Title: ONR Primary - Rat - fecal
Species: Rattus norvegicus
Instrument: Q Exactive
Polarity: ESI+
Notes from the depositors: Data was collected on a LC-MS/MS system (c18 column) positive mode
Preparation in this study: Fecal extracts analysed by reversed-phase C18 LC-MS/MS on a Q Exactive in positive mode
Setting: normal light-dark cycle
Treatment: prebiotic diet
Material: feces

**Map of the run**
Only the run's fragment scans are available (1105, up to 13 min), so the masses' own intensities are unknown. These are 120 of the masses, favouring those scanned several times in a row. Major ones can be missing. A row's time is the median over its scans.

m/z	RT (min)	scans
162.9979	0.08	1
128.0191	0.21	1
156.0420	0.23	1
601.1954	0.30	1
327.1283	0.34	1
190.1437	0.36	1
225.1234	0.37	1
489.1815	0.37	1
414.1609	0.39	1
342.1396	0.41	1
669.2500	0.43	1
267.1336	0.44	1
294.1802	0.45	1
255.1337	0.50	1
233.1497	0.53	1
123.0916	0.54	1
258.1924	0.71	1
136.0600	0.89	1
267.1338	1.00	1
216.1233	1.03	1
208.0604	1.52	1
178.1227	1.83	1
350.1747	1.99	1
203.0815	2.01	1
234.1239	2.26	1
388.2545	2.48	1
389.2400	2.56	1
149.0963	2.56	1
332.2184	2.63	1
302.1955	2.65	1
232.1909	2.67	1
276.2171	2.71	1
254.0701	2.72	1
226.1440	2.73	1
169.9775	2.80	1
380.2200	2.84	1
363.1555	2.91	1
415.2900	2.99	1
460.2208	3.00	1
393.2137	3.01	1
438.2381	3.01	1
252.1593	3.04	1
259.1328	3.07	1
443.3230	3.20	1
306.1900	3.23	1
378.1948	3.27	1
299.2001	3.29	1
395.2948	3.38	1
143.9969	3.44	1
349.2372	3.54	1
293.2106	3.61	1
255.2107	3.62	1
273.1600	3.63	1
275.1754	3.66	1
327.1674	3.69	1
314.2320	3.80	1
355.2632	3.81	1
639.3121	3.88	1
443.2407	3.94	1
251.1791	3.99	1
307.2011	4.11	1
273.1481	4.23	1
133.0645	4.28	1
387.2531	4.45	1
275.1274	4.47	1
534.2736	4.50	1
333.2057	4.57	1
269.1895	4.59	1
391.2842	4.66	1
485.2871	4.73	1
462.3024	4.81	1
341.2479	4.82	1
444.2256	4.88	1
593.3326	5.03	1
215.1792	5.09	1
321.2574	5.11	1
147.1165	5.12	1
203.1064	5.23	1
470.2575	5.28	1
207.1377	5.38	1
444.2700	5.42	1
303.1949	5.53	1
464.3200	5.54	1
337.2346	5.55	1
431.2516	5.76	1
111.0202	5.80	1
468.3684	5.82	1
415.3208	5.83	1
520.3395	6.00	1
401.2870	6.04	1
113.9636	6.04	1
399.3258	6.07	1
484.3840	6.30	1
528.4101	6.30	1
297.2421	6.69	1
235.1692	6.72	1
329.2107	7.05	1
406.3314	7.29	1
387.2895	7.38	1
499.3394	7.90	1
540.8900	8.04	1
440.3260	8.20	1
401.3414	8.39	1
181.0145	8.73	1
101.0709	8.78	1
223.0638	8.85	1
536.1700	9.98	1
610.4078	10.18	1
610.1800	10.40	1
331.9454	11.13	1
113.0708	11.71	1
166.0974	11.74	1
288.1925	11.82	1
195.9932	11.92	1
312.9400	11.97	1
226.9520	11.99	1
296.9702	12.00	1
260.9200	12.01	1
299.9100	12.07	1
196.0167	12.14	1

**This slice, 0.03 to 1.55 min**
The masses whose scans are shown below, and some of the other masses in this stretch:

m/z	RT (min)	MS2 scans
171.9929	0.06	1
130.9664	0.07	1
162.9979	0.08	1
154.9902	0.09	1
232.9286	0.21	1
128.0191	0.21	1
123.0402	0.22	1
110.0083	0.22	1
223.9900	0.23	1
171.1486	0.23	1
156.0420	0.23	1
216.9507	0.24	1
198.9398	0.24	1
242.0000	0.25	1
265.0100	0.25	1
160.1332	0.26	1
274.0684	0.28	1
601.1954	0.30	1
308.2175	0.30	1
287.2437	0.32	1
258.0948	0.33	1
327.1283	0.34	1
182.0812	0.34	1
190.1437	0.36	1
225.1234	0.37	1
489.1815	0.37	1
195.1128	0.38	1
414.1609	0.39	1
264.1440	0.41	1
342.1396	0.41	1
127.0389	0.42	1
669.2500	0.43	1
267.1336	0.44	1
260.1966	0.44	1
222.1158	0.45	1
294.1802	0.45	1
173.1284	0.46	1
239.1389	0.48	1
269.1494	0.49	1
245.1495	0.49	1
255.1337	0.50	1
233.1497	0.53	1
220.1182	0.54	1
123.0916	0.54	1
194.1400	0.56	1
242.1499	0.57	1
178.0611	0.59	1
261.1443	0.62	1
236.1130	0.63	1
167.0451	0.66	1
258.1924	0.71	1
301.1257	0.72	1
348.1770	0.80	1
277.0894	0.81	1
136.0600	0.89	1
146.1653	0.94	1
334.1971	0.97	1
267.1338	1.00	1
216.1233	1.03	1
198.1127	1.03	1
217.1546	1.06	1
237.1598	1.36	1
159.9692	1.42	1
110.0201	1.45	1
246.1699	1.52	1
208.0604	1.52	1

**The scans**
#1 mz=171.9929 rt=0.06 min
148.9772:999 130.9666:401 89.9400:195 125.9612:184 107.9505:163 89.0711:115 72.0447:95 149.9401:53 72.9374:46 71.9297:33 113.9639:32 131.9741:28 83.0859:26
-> Likely inorganic or metal-containing ion.

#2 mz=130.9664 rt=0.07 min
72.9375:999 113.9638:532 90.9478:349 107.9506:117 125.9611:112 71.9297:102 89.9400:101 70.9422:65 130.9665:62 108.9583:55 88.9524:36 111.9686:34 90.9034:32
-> Likely inorganic or metal-containing ion.

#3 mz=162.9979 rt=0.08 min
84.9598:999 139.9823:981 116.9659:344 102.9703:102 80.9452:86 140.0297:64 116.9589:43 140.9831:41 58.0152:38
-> Likely inorganic or metal-containing ion. This scan alone may not settle the call.

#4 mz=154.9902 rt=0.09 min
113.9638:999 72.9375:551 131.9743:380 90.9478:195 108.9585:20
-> Likely inorganic or metal-containing ion.

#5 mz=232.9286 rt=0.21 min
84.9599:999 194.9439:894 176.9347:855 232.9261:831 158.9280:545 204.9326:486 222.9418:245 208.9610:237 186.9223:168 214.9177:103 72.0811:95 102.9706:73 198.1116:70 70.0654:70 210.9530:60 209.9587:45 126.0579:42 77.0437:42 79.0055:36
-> Likely inorganic or metal-containing ion.

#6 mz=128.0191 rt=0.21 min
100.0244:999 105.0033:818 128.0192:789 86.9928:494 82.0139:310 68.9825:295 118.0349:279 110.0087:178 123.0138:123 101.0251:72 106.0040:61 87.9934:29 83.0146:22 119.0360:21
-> Reads as magnesium adduct ion (MgC3H6NO3+).

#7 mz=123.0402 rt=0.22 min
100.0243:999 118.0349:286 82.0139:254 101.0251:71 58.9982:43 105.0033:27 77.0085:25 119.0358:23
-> Reads as magnesium adduct ion (MgC4H7N2O+).

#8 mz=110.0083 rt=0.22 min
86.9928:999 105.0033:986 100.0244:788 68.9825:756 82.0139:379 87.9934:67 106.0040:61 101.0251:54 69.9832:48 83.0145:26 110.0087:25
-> Reads as magnesium adduct ion (MgC3H4NO2+).

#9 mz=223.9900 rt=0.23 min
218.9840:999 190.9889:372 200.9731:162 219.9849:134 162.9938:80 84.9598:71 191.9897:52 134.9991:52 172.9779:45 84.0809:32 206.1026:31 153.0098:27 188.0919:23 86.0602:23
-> Likely metal adduct ion.

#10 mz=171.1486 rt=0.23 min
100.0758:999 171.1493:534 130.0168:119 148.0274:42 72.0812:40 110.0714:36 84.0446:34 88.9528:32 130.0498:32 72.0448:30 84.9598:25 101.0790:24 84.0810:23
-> Composition C9H19N2O+; not identified further. This scan alone may not settle the call.
Fragment ions: 171.1493 C9H19N2O+ precursor; 100.0758 C5H10NO+ loss of C4H9N; 72.0812 C4H10N+ loss of C5H9NO

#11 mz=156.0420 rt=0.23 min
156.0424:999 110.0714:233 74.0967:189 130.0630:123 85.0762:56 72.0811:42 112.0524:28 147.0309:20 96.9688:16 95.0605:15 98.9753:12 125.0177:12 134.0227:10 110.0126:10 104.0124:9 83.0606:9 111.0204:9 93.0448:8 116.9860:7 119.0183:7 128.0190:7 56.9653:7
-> Likely inorganic or metal-containing ion. This scan alone may not settle the call.

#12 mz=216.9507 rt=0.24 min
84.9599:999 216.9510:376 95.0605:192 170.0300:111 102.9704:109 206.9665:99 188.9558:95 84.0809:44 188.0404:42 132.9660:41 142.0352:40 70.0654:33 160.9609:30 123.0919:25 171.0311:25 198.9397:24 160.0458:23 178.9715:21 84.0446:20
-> Likely inorganic or metal-containing ion. This scan alone may not settle the call.

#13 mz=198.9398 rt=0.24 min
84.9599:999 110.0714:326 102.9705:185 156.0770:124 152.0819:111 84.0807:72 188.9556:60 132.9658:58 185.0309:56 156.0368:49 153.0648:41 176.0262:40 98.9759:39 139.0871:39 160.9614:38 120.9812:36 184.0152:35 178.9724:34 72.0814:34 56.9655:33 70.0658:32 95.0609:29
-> Reads as calcium adduct ion (CaCH3O9+).

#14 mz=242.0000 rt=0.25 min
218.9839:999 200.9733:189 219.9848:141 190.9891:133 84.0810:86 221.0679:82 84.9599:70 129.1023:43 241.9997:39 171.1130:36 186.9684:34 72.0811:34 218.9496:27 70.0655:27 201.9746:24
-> Likely inorganic or metal-containing ion.

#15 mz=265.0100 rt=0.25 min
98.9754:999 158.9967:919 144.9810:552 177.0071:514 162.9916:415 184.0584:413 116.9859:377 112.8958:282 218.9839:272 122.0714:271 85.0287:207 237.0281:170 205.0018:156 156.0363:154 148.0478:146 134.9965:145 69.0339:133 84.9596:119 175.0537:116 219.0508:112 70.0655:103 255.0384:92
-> Likely inorganic or metal-containing ion. This scan alone may not settle the call.

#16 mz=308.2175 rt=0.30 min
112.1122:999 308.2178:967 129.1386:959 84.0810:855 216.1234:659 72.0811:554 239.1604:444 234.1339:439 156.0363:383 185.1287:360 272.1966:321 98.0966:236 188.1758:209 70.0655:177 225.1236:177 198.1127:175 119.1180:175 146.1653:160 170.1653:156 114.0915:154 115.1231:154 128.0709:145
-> C13H30N3O5+; most likely C13H29N3O5 as [M+H]+. No structure assigned. Class: Organooxygen compounds.
Fragment ions: 308.2178 C13H30N3O5+ precursor; 272.1966 C13H26N3O3+ loss of 2 H2O; 239.1604 C9H23N2O5+ loss of C4H7N; 234.1339 C10H20NO5+ loss of C3H10N2; 216.1234 C10H18NO4+; 198.1127 C10H16NO3+; 188.1758 C9H22N3O+; 170.1653 C9H20N3+; 146.1653 C7H20N3+; 129.1386 C7H17N2+; 128.0709 C6H10NO2+; 119.1180 C5H15N2O+; 115.1231 C6H15N2+; 114.0915 C6H12NO+; 112.1122 C7H14N+; 98.0966 C6H12N+; 84.0810 C5H10N+; 72.0811 C4H10N+; 70.0655 C4H8N+

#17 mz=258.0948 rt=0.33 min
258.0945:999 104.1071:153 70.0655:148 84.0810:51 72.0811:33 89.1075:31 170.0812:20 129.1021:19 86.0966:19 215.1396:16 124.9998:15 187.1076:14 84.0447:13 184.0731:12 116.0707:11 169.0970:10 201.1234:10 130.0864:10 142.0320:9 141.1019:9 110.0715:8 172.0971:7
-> Composition C9H17NNaO6+; not identified further. This ion alone may not settle the call.
Fragment ions: 258.0945 C9H17NNaO6+ precursor; 172.0971 C8H14NO3+ loss of CH3NaO3; 170.0812 C8H12NO3+; 130.0864 C6H12NO2+; 116.0707 C5H10NO2+; 104.1071 C5H14NO+; 86.0966 C5H12N+; 84.0810 C5H10N+; 84.0447 C4H6NO+; 72.0811 C4H10N+; 70.0655 C4H8N+

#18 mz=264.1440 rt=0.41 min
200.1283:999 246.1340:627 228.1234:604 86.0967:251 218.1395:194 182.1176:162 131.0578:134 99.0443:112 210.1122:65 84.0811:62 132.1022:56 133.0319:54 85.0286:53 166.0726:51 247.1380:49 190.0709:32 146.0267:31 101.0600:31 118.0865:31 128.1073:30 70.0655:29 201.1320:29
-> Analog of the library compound (CC(C)(C)C(N)C(=O)OCC(=O)C(O)C(O)C(O)CO); mass difference -30.0106, -CH2O. (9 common, 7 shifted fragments) Ion C11H22NO6+, neutral C11H21NO6. The formula is firmer than the structure.
Fragment ions: 246.1340 C11H20NO5+ loss of H2O; 228.1234 C11H18NO4+ loss of 2 H2O; 218.1395 C10H20NO4+ loss of CH2O2; 210.1122 C11H16NO3+ loss of 3 H2O; 200.1283 C10H18NO3+ loss of CH2O2 + H2O; 182.1176 C10H16NO2+; 132.1022 C6H14NO2+; 128.1073 C7H14NO+; 86.0967 C5H12N+; 85.0286 C4H5O2+; 84.0811 C5H10N+

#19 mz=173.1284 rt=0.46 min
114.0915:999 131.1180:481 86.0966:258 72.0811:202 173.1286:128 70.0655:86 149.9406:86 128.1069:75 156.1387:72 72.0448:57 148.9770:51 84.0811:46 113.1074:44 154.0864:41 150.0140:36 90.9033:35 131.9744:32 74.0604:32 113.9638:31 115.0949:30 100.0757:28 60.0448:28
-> Composition C8H17N2O2+; not identified further. Class: Carboxylic acids and derivatives. May be an in-source fragment.
Fragment ions: 173.1286 C8H17N2O2+ precursor; 131.1180 C6H15N2O+ loss of C2H2O; 128.1069 C7H14NO+ loss of CH3NO; 114.0915 C6H12NO+ loss of C2H5NO; 113.1074 C6H13N2+ loss of C2H4O2; 86.0966 C5H12N+ loss of C3H5NO2; 84.0811 C5H10N+ loss of C3H7NO2; 72.0811 C4H10N+; 72.0448 C3H6NO+; 70.0655 C4H8N+

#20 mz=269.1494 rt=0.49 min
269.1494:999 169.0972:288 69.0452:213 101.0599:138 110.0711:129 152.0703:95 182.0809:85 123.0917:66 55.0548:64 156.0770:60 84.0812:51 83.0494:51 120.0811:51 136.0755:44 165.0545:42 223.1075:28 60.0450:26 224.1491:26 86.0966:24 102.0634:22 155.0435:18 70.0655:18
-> Composition C13H21N2O4+; not identified further. This ion alone may not settle the call.
Fragment ions: 269.1494 C13H21N2O4+ precursor; 223.1075 C11H15N2O3+ loss of C2H6O; 182.0809 C9H12NO3+ loss of C4H9NO; 169.0972 C8H13N2O2+; 165.0545 C9H9O3+; 152.0703 C8H10NO2+; 136.0755 C8H10NO+; 123.0917 C7H11N2+; 120.0811 C8H10N+; 101.0599 C5H9O2+; 86.0966 C5H12N+; 84.0812 C5H10N+; 83.0494 C5H7O+; 70.0655 C4H8N+; 69.0452 C3H5N2+; 60.0450 C2H6NO+; 55.0548 C4H7+

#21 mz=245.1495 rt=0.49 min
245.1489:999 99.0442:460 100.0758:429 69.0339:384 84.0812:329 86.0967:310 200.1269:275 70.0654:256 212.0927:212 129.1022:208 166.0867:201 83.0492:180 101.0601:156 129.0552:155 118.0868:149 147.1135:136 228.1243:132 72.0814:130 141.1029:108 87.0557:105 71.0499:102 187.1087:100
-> C11H21N2O4+; most likely C11H20N2O4 as [M+H]+. No structure assigned.
Fragment ions: 245.1489 C11H21N2O4+ precursor; 187.1087 C8H15N2O3+ loss of C3H6O; 166.0867 C9H12NO2+; 147.1135 C6H15N2O2+ loss of C5H6O2; 141.1029 C7H13N2O+; 129.1022 C6H13N2O+; 129.0552 C6H9O3+; 118.0868 C5H12NO2+; 101.0601 C5H9O2+; 100.0758 C5H10NO+; 99.0442 C5H7O2+; 87.0557 C3H7N2O+; 86.0967 C5H12N+; 84.0812 C5H10N+; 83.0492 C5H7O+; 72.0814 C4H10N+; 71.0499 C4H7O+; 70.0654 C4H8N+; 69.0339 C4H5O+

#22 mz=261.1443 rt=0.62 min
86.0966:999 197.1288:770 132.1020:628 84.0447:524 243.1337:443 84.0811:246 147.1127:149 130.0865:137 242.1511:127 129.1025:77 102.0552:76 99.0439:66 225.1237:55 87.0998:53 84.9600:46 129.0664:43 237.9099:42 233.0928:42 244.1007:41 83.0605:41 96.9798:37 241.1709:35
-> C11H21N2O5+; most likely C11H20N2O5 as [M+H]+. No structure assigned. Class: Carboxylic acids and derivatives.
Possible structures for C11H20N2O5 [M+H]+ (probability): Glu-Leu, CC(C)CC(NC(=O)C(N)CCC(=O)O)C(=O)O, p=0.19; glutamylisoleucine, CCC(C)C(NC(=O)C(N)CCC(=O)O)C(=O)O, p=0.10; something else, p=0.71
Fragment ions: 243.1337 C11H19N2O4+ loss of H2O; 225.1237 C11H17N2O3+ loss of 2 H2O; 197.1288 C10H17N2O2+ loss of CH2O2 + H2O; 147.1127 C6H15N2O2+; 132.1020 C6H14NO2+; 130.0865 C6H12NO2+; 129.1025 C6H13N2O+; 129.0664 C5H9N2O2+; 102.0552 C4H8NO2+; 99.0439 C5H7O2+; 86.0966 C5H12N+; 84.0811 C5H10N+; 84.0447 C4H6NO+; 83.0605 C4H7N2+

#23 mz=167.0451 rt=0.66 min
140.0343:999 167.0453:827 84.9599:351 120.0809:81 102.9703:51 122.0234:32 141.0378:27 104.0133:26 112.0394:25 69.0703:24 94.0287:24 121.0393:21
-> C7H7N2O3+; most likely C7H6N2O3 as [M+H]+. No structure assigned. Class: Pyridines and derivatives.
Possible structures for C7H6N2O3 [M+H]+ (probability): 6-carbamoylpyridine-2-carboxylic acid, NC(=O)c1cccc(C(=O)O)n1, p=0.12; 2-carbamoylpyridine-4-carboxylic acid, NC(=O)c1cc(C(=O)O)ccn1, p=0.08; something else, p=0.80
Fragment ions: 167.0453 C7H7N2O3+ precursor; 140.0343 C6H6NO3+ loss of HCN

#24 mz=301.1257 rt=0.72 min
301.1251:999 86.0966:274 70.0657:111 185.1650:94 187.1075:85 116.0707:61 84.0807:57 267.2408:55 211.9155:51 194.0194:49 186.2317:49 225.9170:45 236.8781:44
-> Low-mass fragments fit 116.0707 C5H10NO2+, 86.0966 C5H12N+, 84.0807 C5H10N+, 70.0657 C4H8N+. Possible markers: 86.0966 (leucine or isoleucine immonium), 84.0807 (lysine or pipecolate immonium), 70.0657 (proline immonium). No formula scored well. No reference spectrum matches.

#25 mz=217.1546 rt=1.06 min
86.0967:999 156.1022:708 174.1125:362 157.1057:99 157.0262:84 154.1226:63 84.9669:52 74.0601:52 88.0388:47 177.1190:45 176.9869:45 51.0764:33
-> C10H21N2O3+; most likely C10H20N2O3 as [M+H]+. No structure assigned.
Fragment ions: 174.1125 C8H16NO3+ loss of C2H5N; 156.1022 C8H14NO2+ loss of C2H7NO; 154.1226 C9H16NO+ loss of CH5NO2; 88.0388 C3H6NO2+; 86.0967 C5H12N+; 74.0601 C3H8NO+

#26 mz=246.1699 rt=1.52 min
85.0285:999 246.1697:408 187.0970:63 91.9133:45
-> Composition C12H24NO4+; not identified further.
Fragment ions: 246.1697 C12H24NO4+ precursor; 187.0970 C9H15O4+ loss of C3H9N; 85.0285 C4H5O2+

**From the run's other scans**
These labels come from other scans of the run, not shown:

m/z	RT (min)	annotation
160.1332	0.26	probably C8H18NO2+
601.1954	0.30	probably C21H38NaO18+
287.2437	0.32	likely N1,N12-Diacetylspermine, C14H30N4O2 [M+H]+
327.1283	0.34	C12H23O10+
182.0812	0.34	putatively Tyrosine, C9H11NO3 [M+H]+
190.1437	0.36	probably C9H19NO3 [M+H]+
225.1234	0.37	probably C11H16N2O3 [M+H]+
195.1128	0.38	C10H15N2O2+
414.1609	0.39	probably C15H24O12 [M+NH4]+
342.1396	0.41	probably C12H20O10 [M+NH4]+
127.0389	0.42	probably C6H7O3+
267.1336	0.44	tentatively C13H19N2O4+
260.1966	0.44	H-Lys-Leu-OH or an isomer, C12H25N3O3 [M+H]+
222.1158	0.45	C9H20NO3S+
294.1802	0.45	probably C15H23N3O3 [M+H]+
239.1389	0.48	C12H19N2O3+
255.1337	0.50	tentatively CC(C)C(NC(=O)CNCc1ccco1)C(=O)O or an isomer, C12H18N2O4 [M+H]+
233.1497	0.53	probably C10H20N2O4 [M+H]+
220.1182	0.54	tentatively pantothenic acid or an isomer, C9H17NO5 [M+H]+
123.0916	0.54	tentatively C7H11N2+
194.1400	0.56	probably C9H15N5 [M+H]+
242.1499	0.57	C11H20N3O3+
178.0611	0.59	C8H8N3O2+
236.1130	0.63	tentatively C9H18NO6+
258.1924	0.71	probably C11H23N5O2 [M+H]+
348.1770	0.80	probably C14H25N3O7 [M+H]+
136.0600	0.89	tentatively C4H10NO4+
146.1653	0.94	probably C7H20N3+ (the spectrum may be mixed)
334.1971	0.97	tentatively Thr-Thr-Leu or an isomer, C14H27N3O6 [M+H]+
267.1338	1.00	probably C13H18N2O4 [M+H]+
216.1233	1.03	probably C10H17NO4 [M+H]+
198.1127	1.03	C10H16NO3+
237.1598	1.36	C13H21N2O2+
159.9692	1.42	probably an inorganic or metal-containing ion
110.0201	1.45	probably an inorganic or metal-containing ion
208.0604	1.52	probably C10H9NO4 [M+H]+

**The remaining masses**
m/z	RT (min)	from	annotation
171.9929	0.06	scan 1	probably an inorganic or metal-containing ion
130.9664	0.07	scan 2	probably an inorganic or metal-containing ion
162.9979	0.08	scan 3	probably an inorganic or metal-containing ion
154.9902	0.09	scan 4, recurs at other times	probably an inorganic or metal-containing ion (perhaps background, or a peak's tail)
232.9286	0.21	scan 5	probably an inorganic or metal-containing ion
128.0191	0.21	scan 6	probably a magnesium adduct ion
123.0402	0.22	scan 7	probably a magnesium adduct ion
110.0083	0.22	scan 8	probably a magnesium adduct ion
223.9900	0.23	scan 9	probably a metal adduct ion
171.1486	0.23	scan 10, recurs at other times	probably C9H19N2O+ (perhaps background, or a peak's tail)
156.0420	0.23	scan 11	probably an inorganic or metal-containing ion
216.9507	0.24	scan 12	probably an inorganic or metal-containing ion
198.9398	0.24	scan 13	probably a calcium adduct ion
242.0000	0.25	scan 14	probably an inorganic or metal-containing ion
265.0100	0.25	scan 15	probably an inorganic or metal-containing ion
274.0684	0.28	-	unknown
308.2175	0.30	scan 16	probably C13H29N3O5 [M+H]+
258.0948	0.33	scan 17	probably C9H17NNaO6+
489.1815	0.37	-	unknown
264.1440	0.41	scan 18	C11H22NO6+
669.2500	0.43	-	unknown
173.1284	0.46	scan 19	C8H17N2O2+
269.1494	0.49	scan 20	probably C13H21N2O4+
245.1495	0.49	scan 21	probably C11H20N2O4 [M+H]+
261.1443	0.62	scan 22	probably C11H20N2O5 [M+H]+
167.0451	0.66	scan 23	probably C7H6N2O3 [M+H]+
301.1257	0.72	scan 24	unknown
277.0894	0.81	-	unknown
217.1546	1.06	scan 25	probably C10H20N2O3 [M+H]+
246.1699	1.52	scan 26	C12H24NO4+